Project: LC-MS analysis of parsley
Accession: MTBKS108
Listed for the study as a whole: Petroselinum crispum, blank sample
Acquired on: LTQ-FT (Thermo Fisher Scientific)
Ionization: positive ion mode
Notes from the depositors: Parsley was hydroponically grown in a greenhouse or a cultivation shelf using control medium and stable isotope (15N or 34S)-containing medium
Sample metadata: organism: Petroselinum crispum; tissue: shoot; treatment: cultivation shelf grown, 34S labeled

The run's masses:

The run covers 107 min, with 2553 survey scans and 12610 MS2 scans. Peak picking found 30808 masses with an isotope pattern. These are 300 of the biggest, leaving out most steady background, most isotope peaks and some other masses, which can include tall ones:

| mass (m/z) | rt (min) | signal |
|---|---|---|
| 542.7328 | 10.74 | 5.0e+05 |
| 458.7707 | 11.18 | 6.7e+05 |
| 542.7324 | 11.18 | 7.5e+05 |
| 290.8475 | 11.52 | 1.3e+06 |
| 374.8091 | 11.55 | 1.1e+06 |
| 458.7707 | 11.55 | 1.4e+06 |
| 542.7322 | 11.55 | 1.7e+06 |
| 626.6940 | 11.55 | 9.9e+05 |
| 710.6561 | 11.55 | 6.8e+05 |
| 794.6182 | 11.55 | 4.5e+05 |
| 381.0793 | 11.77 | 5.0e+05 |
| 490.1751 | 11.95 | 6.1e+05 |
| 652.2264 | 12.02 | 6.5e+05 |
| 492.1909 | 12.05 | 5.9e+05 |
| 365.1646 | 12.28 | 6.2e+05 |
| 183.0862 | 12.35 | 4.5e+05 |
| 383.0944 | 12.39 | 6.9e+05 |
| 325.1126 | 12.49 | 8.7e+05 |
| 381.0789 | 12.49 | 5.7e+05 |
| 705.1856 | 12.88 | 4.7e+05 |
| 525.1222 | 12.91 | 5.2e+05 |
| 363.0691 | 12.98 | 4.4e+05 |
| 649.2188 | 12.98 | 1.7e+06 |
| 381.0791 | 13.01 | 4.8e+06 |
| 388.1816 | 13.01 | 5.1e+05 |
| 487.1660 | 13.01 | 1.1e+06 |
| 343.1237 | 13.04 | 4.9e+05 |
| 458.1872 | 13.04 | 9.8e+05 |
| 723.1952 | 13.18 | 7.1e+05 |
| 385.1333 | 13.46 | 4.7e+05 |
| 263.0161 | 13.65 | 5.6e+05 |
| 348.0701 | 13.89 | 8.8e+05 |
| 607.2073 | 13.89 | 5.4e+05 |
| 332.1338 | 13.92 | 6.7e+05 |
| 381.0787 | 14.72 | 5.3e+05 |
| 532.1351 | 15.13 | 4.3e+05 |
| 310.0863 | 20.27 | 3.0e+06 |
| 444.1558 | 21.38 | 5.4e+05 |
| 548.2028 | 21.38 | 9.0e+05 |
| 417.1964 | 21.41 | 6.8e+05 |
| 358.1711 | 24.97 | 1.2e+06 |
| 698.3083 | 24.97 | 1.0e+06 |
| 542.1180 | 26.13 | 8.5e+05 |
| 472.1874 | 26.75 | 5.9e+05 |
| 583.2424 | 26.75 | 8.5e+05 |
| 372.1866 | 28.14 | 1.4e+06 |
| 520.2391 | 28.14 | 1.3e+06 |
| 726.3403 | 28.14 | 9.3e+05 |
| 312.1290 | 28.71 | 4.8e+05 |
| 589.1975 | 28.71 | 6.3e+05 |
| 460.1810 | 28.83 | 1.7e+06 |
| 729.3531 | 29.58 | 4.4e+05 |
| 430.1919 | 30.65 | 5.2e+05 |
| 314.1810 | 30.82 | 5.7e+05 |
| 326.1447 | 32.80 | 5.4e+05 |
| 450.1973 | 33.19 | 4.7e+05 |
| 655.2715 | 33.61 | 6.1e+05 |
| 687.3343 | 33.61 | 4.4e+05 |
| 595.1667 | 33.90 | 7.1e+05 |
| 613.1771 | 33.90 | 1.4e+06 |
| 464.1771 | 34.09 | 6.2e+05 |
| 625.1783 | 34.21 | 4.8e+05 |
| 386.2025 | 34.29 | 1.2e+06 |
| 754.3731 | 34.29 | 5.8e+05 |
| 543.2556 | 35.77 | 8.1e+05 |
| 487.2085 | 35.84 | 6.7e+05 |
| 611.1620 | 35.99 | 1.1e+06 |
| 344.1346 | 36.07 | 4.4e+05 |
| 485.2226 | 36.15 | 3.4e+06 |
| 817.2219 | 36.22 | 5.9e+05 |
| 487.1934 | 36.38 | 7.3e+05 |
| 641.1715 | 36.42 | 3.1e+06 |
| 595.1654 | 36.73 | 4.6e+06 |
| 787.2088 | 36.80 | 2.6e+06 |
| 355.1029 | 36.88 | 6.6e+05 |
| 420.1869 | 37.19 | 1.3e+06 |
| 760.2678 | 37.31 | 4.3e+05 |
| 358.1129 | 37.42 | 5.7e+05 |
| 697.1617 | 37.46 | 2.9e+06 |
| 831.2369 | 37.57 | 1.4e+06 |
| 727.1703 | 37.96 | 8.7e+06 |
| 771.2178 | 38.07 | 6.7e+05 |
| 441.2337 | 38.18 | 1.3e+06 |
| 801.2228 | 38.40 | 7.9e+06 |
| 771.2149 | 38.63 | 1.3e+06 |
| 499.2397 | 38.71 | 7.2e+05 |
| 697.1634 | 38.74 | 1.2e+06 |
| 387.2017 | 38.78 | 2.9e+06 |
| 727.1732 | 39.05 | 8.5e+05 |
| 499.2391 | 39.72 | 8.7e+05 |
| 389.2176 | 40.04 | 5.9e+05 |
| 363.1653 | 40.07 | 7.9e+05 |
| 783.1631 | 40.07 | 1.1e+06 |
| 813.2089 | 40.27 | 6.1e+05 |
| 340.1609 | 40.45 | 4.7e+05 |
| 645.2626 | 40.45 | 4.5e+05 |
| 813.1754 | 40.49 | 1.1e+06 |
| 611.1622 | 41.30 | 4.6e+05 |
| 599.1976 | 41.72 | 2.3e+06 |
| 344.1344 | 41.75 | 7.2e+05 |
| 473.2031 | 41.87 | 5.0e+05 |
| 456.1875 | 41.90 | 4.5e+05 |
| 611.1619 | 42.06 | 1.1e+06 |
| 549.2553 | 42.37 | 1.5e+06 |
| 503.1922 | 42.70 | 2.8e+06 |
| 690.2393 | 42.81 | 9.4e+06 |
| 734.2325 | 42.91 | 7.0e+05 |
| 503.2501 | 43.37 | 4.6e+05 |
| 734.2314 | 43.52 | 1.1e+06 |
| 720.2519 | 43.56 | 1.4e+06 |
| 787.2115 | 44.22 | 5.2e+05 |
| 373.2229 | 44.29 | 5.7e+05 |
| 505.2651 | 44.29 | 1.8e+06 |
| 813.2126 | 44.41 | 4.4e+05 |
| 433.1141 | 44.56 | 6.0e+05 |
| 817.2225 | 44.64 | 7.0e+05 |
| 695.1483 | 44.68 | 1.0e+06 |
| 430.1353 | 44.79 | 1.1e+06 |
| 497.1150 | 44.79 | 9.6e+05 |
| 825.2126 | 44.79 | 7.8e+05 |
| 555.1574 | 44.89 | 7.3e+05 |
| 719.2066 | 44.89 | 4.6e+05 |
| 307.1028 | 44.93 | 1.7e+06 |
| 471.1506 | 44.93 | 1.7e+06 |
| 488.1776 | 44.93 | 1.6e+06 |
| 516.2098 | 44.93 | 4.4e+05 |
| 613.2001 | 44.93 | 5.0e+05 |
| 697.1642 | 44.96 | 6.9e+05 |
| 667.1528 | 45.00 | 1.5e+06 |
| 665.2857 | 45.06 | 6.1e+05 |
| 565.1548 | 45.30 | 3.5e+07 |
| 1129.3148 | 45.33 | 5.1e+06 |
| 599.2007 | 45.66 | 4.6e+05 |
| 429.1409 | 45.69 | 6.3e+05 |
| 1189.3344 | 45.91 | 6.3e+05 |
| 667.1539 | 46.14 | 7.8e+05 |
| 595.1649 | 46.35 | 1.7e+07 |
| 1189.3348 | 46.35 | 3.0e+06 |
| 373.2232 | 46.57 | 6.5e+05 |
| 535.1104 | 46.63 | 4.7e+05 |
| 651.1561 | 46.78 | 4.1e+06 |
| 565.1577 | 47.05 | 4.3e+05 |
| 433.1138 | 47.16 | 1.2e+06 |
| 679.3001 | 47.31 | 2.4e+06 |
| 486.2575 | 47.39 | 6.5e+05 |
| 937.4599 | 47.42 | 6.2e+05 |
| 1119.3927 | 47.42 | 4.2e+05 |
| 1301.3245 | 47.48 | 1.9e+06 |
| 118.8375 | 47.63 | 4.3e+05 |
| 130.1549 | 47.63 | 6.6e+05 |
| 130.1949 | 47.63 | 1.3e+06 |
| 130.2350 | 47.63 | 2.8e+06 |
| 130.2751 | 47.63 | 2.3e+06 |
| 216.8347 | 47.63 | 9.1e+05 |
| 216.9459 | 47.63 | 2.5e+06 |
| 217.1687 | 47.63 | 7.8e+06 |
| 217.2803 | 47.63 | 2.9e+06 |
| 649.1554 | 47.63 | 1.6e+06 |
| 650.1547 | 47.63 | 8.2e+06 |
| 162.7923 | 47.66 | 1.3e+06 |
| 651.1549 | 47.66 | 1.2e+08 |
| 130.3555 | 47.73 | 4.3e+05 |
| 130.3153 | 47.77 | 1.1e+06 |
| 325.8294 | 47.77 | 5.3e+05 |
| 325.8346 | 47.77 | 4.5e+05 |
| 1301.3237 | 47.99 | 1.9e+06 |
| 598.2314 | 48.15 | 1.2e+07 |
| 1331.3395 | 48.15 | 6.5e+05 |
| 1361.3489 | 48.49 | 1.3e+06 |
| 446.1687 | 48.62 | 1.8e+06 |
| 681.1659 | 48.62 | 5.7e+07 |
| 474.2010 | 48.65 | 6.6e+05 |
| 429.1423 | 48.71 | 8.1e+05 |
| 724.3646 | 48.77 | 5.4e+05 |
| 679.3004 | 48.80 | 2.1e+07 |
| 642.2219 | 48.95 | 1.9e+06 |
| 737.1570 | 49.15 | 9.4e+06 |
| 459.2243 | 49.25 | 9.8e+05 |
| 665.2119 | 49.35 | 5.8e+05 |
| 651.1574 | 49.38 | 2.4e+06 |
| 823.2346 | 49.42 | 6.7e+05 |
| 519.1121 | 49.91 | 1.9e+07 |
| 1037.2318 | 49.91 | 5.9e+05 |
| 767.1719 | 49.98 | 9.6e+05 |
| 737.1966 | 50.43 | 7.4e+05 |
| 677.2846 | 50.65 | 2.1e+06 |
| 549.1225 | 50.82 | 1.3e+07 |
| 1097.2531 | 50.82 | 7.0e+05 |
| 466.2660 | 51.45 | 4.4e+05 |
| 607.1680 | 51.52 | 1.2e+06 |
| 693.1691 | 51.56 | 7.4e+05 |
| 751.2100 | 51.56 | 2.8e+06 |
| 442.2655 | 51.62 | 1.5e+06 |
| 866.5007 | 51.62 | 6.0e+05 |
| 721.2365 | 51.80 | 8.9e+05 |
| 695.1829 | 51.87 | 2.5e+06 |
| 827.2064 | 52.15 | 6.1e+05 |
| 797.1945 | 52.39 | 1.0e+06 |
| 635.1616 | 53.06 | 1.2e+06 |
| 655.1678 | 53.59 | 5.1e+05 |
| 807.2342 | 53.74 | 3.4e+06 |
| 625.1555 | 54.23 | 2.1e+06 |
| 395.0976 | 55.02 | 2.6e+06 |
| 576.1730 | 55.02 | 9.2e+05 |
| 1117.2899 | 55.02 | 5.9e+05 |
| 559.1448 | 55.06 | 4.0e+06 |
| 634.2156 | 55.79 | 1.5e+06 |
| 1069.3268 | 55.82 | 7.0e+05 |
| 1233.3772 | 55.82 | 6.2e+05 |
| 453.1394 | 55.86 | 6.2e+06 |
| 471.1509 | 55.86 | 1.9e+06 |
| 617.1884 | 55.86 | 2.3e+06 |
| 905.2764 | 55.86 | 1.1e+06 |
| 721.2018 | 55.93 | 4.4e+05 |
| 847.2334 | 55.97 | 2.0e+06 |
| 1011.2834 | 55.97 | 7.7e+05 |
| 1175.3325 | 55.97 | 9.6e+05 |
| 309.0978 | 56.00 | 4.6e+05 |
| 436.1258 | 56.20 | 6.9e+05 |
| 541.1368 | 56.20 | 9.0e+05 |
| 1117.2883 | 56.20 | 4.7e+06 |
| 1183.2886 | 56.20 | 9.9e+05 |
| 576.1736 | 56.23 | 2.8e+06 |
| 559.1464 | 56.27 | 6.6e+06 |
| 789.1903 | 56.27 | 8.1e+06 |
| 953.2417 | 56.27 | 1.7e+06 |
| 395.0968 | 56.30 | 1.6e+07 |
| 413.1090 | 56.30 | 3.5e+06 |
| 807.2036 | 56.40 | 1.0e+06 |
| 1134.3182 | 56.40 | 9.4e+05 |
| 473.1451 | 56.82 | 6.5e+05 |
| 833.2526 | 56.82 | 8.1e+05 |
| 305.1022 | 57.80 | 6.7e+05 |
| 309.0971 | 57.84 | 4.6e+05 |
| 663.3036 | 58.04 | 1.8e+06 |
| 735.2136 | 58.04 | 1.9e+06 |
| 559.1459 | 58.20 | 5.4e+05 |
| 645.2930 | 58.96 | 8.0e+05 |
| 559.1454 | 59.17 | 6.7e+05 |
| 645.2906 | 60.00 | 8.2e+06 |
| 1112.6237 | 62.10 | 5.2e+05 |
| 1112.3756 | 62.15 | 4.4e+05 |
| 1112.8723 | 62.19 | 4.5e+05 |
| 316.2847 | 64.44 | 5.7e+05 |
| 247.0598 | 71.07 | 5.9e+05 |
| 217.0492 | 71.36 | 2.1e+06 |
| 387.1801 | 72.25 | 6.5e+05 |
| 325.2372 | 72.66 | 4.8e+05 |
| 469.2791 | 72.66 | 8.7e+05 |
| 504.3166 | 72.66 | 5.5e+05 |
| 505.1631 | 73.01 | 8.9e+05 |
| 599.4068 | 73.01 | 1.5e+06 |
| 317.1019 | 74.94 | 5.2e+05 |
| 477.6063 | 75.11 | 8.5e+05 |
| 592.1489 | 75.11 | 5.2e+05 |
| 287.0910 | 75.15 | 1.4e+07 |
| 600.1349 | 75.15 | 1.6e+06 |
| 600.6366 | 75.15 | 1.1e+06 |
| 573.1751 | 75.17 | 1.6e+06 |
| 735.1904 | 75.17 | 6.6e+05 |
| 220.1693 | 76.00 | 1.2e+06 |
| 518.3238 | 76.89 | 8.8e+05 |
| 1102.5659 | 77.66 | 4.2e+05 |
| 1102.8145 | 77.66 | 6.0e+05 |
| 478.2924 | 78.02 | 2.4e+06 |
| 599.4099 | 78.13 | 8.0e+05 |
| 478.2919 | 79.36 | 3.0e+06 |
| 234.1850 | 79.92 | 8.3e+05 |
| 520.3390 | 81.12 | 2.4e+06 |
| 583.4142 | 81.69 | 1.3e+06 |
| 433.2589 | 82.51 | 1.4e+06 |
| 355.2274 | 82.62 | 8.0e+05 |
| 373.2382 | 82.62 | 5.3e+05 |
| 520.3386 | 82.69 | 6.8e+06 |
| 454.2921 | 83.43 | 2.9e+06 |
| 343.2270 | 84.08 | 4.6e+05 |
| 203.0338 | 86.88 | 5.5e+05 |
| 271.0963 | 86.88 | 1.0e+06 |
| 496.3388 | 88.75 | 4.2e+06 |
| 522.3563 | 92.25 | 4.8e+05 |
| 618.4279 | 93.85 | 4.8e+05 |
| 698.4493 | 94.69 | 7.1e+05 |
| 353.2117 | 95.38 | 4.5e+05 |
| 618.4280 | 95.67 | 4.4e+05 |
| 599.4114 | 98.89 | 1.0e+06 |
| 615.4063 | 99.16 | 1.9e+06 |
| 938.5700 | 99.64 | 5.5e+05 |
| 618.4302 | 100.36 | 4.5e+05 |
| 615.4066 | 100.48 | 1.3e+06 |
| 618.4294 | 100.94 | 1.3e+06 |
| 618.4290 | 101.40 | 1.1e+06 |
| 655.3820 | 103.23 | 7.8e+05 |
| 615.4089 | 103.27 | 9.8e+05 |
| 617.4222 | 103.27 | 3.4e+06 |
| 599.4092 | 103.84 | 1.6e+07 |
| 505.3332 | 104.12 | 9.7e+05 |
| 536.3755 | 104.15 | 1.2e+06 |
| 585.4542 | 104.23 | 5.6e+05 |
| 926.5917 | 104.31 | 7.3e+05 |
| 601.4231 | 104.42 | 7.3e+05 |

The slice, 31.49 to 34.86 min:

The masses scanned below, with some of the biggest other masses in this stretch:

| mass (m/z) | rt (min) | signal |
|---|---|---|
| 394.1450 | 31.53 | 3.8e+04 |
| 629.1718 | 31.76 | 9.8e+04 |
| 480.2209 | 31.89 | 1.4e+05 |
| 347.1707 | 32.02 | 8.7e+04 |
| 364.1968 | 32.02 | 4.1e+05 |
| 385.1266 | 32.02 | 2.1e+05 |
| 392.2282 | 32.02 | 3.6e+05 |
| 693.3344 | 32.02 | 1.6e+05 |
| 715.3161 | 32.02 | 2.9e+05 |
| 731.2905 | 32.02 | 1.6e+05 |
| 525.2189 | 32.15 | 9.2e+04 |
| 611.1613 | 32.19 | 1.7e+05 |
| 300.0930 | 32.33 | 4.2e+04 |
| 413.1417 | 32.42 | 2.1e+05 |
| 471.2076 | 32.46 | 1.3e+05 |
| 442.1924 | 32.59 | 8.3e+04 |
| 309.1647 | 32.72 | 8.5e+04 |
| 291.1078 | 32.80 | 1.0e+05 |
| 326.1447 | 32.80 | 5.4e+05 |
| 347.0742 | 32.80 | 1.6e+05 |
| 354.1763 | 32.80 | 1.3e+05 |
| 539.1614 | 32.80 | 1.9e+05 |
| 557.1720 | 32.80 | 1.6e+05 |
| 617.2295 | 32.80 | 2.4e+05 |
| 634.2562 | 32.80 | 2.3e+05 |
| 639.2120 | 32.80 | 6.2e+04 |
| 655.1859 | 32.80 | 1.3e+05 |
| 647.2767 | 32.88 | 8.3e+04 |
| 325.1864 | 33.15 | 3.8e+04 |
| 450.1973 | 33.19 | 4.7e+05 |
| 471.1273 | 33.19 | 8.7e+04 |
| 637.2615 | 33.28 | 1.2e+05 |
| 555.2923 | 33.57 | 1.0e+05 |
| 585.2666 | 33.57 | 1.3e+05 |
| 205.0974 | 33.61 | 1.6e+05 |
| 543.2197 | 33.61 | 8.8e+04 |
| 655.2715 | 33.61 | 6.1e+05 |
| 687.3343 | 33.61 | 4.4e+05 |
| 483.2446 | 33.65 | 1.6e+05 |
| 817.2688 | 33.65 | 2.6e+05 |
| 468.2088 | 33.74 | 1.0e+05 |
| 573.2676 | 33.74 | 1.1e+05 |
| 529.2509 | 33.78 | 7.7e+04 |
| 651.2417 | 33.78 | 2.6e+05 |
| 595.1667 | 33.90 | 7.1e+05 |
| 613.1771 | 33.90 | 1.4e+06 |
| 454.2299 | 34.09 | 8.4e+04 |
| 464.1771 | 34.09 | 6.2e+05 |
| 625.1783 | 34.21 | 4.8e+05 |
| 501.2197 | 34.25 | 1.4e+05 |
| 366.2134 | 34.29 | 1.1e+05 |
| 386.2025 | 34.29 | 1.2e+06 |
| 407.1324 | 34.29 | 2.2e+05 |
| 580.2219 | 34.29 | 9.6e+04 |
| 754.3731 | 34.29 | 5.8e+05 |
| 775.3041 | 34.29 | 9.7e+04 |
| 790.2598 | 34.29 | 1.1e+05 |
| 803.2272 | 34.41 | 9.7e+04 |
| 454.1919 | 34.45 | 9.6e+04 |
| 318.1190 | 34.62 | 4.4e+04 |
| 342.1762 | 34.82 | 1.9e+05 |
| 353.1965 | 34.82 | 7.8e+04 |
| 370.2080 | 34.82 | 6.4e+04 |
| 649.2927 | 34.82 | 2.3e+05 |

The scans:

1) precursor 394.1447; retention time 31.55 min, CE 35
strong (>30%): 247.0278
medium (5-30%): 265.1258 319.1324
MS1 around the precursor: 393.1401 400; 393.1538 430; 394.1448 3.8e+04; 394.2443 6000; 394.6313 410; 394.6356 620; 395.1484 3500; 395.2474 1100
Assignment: Candidate ion formulas, none certain: C23H21FNO4+, score 0.45.

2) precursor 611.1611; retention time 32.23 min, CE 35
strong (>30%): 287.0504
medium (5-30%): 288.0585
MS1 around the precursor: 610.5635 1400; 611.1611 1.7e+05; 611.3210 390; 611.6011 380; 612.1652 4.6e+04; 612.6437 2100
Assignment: Ion formula C27H31O16+; adduct and structure open. Confidence 0.95.
Chance of each structure: Cyanidin-3-O-sophoroside, [O-]c1cc(-c2[o+]c3cc(O)cc(O)c3cc2OC2OC(CO)C(O)C(O)C2OC2OC(CO)C(O)C(O)C2O)ccc1O as [M+H]+ 24%; cyanidin 3,7-di-O-glucoside, OCC1OC(Oc2cc3c(O)cc(=[O+]C4OC(CO)C(O)C(O)C4O)cc-3oc2-c2ccc(O)c(O)c2)C(O)C(O)C1O as [M]+ 6%; kaempferol-3-O-hexoxyl-hexoside, O=c1c(OC2OC(COC3OC(CO)C(O)C(O)C3O)C(O)C(O)C2O)c(-c2ccc(O)cc2)oc2cc(O)cc(O)c12 as [M+H]+ 5%; Luteolin 7-O-sophoroside, O=c1cc(-c2ccc(O)c(O)c2)oc2cc(OC3OC(CO)C(O)C(O)C3OC3OC(CO)C(O)C(O)C3O)cc(O)c12 as [M+H]+ 4%; none of these 61%

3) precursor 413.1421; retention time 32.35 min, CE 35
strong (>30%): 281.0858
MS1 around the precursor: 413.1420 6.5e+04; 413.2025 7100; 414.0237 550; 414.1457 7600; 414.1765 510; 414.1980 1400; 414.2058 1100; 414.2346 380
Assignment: Tentatively N6-Threonylcarbamoyladenosine, CC(O)C(NC(=O)Nc1ncnc2c1ncn2C1OC(CO)C(O)C1O)C(=O)O (C15H20N6O8, [M+H]+). A better scan would help confirm this. Confidence 0.61.
Chance of each structure for C15H20N6O8 [M+H]+: N6-Threonylcarbamoyladenosine, CC(O)C(NC(=O)Nc1ncnc2c1ncn2C1OC(CO)C(O)C1O)C(=O)O 61%; none of these 39%

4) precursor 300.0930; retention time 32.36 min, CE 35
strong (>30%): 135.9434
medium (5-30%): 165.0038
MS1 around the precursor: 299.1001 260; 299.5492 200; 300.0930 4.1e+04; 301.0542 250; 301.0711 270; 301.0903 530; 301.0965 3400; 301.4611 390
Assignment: Candidate ion formulas, none certain: C10H22NO5S2+, score 0.38.

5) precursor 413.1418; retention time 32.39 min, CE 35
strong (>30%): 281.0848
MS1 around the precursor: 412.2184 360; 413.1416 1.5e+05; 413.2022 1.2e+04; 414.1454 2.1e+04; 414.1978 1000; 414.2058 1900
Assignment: Tentatively N6-Threonylcarbamoyladenosine, CC(O)C(NC(=O)Nc1ncnc2c1ncn2C1OC(CO)C(O)C1O)C(=O)O (C15H20N6O8, [M+H]+). A better scan would help confirm this. Confidence 0.61.
Chance of each structure for C15H20N6O8 [M+H]+: N6-Threonylcarbamoyladenosine, CC(O)C(NC(=O)Nc1ncnc2c1ncn2C1OC(CO)C(O)C1O)C(=O)O 61%; none of these 39%
Assigned peaks: 281.0848 C6H13N6O7+

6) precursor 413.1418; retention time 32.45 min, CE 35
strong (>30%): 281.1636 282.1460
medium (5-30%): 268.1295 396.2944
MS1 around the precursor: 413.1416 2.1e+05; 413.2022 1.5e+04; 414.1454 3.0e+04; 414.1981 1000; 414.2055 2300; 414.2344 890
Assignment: Ion formula probably C15H21N6O8+. A better scan would help confirm this.

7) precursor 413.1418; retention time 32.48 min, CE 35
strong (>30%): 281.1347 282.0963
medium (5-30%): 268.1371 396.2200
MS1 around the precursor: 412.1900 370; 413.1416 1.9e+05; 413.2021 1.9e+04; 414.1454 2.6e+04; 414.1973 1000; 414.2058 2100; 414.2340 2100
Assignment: Ion formula probably C15H21N6O8+. A better scan would help confirm this.

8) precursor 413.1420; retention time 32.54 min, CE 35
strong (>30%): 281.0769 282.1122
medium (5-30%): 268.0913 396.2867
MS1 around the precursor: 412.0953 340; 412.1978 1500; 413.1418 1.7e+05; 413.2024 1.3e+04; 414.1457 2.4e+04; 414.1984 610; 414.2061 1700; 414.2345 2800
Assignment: Tentatively N6-Threonylcarbamoyladenosine, CC(O)C(NC(=O)Nc1ncnc2c1ncn2C1OC(CO)C(O)C1O)C(=O)O (C15H20N6O8, [M+H]+). A better scan would help confirm this. Confidence 0.61.
Chance of each structure for C15H20N6O8 [M+H]+: N6-Threonylcarbamoyladenosine, CC(O)C(NC(=O)Nc1ncnc2c1ncn2C1OC(CO)C(O)C1O)C(=O)O 61%; none of these 39%
Assigned peaks: 281.0769 C12H13N2O6+

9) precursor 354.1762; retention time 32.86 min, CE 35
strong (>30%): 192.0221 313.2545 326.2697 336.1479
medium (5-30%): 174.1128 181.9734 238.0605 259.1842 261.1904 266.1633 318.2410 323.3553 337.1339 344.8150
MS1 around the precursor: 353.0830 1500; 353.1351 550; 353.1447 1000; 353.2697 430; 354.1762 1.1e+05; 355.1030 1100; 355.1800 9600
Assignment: Mass differences fit C6H12O6 to 174.1128.

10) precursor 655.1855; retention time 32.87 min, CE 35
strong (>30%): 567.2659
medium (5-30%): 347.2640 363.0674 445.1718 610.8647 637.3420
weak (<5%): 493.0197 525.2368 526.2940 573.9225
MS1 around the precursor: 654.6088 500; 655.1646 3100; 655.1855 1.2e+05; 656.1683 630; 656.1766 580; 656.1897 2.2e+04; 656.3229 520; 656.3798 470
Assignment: Ion formula probably C29H35O17+. Some main peaks are unassigned, so the spectrum may be mixed.

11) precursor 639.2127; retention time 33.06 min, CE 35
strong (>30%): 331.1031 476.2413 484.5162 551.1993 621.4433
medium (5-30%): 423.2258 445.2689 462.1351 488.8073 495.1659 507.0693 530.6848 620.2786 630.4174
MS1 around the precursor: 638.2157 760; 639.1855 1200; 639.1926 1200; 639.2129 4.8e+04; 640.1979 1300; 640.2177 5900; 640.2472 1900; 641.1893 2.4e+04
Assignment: Ion formula probably C26H39O18+. Some main peaks are unassigned, so the spectrum may be mixed.

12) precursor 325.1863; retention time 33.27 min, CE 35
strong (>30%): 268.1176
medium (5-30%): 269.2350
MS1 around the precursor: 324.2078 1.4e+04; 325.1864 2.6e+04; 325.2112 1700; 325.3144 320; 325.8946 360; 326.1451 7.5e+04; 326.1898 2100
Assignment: Candidate ion formulas, none certain: C15H25N4O4+, score 0.08.

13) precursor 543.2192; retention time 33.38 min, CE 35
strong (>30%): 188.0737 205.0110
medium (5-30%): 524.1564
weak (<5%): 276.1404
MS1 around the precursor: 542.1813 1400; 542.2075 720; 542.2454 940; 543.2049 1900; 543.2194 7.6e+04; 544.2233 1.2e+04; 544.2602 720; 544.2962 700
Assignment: Unassigned.

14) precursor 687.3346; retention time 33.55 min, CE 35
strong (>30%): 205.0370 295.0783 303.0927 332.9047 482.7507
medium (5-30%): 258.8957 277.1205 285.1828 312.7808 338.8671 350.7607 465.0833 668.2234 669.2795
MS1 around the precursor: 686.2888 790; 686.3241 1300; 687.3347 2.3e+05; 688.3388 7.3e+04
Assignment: Ion formula probably C35H52NaO12+. Some main peaks are unassigned, so the spectrum may be mixed.

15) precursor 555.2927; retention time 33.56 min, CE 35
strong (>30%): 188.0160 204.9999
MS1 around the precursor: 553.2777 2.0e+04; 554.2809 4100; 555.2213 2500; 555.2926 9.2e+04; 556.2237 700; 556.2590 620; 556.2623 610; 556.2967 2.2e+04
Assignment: Candidate ion formulas, none certain: C27H43N2O10+, score 0.14.

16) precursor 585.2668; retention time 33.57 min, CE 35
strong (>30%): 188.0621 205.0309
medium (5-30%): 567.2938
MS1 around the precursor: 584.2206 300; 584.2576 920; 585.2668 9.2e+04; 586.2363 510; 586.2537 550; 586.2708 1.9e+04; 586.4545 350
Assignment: Candidate ion formulas, none certain: C26H42N4O9P+, score 0.32.

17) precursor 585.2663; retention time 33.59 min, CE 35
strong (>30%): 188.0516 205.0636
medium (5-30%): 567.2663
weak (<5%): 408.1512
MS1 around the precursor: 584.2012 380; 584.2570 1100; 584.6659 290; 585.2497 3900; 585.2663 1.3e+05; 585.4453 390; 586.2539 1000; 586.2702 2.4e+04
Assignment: No annotation.

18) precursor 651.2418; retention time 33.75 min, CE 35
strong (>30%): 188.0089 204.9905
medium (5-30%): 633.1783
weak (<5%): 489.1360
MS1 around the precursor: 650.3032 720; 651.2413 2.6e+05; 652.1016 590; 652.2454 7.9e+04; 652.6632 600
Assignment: Candidate ion formulas, none certain: C28H44O15P+, score 0.18.

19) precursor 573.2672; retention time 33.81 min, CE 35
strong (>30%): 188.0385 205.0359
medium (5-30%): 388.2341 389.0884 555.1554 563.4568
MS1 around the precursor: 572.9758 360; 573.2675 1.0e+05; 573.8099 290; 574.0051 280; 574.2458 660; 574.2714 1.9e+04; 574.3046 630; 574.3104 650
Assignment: Candidate ion formulas, none certain: C25H42N4O9P+, score 0.57. If right, neutral C25H41N4O9P, [M+H]+.

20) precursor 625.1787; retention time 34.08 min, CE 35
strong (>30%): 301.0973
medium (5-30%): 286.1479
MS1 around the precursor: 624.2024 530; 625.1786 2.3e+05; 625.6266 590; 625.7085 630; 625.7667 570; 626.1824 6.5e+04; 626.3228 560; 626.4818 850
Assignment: Ion formula probably C28H33O16+. A better scan would help confirm this. Some main peaks are unassigned, so the spectrum may be mixed.

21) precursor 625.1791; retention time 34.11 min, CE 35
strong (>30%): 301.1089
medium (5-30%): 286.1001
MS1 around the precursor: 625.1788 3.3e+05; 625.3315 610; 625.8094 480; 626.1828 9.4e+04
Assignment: Ion formula probably C28H33O16+. A better scan would help confirm this.

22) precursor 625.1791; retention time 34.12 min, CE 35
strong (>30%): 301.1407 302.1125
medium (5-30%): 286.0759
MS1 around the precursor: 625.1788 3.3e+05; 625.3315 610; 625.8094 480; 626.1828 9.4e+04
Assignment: Ion formula probably C28H33O16+. A better scan would help confirm this.

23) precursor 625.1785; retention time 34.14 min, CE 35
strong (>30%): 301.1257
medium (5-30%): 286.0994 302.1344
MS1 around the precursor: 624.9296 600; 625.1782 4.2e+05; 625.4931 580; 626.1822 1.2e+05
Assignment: Ion formula probably C28H33O16+. A better scan would help confirm this.

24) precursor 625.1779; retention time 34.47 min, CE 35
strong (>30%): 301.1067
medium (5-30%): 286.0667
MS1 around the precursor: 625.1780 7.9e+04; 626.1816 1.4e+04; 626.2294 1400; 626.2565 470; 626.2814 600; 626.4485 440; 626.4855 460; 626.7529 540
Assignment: Ion formula probably C28H33O16+. A better scan would help confirm this. Confidence 0.69.
Assigned peaks: 301.1067 C17H17O5+

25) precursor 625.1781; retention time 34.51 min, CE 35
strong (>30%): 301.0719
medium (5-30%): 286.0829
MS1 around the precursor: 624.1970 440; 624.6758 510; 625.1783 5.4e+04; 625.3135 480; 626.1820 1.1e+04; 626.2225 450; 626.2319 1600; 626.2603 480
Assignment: Ion formula probably C28H33O16+. A better scan would help confirm this. Confidence 0.85.
Chance of each structure: Peonidin-3,5-O-di-beta-glucoside, COc1cc(-c2[o+]c3cc(O)cc(OC4OC(CO)C(O)C(O)C4O)c3cc2OC2OC(CO)C(O)C(O)C2O)ccc1O as [M]+ 15%; COc1cc(-c2[o+]c3cc(O)cc(O)c3cc2OC2OC(CO)C(O)C(O)C2OC2OC(CO)C(O)C(O)C2O)ccc1O as [M]+ 4%; COc1cc(-c2[o+]c3cc(O)cc(O)c3cc2OC2OC(CO)C(OC3OC(CO)C(O)C(O)C3O)C(O)C2O)ccc1O as [M]+ 3%; COc1cc(-c2[o+]c3cc(O)cc(O)c3cc2OC2OC(COC3OC(CO)C(O)C(O)C3O)C(O)C(O)C2O)ccc1O as [M]+ 3%; COc1cc(O)c2c(=O)cc(-c3ccc(OC4OC(COC5OC(CO)C(O)C(O)C5O)C(O)C(O)C4O)c(O)c3)oc2c1 as [M+H]+ 3%; none of these 72%
Assigned peaks: 301.0719 C16H13O6+

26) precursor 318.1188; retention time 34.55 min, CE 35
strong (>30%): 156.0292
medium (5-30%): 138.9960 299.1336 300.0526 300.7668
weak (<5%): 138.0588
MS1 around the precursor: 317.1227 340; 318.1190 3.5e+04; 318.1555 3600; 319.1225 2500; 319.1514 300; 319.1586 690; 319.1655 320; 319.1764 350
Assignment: Candidate ion formulas, none certain: C13H20NO8+, score 0.11.

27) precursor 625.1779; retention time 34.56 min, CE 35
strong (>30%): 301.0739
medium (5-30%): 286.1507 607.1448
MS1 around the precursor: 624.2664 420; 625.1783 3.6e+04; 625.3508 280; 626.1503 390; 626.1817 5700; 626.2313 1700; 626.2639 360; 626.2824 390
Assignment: Ion formula probably C28H33O16+. A better scan would help confirm this.

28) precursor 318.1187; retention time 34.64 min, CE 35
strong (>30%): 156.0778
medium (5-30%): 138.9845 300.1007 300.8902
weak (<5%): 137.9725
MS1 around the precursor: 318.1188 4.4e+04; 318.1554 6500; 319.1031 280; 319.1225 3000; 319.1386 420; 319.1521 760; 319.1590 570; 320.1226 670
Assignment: Candidate ion formulas, none certain: C14H24NO3S2+, score 0.30; C13H20NO8+, score 0.25.

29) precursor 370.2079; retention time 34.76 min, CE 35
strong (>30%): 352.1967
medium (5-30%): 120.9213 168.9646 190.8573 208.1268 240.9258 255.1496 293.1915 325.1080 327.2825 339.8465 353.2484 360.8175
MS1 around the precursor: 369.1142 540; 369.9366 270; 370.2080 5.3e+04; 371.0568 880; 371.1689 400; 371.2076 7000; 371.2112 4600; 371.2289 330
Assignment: Mass differences fit H2O to 352.1967. Candidate ion formulas, none certain: C15H32NO9+, score 0.20.

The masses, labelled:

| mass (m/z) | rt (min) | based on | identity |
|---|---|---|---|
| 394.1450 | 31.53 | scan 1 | no label |
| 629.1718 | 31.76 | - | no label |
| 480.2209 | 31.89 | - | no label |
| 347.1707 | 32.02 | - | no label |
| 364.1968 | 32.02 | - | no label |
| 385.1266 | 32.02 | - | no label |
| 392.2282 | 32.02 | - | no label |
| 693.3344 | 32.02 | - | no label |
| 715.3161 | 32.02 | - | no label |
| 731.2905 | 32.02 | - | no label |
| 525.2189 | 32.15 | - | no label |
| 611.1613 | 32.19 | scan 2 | C27H31O16+ |
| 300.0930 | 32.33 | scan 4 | no label |
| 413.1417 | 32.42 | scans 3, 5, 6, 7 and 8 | tentatively N6-Threonylcarbamoyladenosine, C15H20N6O8 [M+H]+ |
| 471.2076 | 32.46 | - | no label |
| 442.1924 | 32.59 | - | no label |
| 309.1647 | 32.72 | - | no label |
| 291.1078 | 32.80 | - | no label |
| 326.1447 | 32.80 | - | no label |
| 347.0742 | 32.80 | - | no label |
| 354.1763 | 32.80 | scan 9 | no label |
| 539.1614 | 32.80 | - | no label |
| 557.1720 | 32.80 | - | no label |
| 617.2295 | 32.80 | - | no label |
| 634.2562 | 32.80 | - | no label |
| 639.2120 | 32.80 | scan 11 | tentatively C26H39O18+ (the spectrum may be mixed) |
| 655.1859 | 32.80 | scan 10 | tentatively C29H35O17+ (the spectrum may be mixed) |
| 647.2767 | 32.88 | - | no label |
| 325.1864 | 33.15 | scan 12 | no label |
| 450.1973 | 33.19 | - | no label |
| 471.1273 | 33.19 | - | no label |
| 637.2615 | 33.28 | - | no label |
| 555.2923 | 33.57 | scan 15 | no label |
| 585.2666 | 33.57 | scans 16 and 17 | no label |
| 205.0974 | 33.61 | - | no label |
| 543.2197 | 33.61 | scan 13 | no label |
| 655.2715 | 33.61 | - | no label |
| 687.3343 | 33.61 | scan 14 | tentatively C35H52NaO12+ (the spectrum may be mixed) |
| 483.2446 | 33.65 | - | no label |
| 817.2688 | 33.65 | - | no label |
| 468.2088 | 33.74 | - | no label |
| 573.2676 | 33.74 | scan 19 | no label |
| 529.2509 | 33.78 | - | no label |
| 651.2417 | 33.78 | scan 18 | no label |
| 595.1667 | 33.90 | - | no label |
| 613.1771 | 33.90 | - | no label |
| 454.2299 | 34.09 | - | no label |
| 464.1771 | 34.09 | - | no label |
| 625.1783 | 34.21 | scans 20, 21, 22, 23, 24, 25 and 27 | tentatively C28H33O16+ (the spectrum may be mixed) |
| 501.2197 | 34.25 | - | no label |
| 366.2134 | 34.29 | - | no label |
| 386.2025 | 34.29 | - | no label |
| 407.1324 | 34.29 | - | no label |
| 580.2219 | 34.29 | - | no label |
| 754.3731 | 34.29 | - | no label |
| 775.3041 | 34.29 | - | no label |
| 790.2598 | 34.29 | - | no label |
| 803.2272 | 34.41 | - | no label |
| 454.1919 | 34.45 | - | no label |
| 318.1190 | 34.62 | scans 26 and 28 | no label |
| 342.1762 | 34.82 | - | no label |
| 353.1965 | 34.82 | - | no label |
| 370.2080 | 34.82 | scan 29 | no label |
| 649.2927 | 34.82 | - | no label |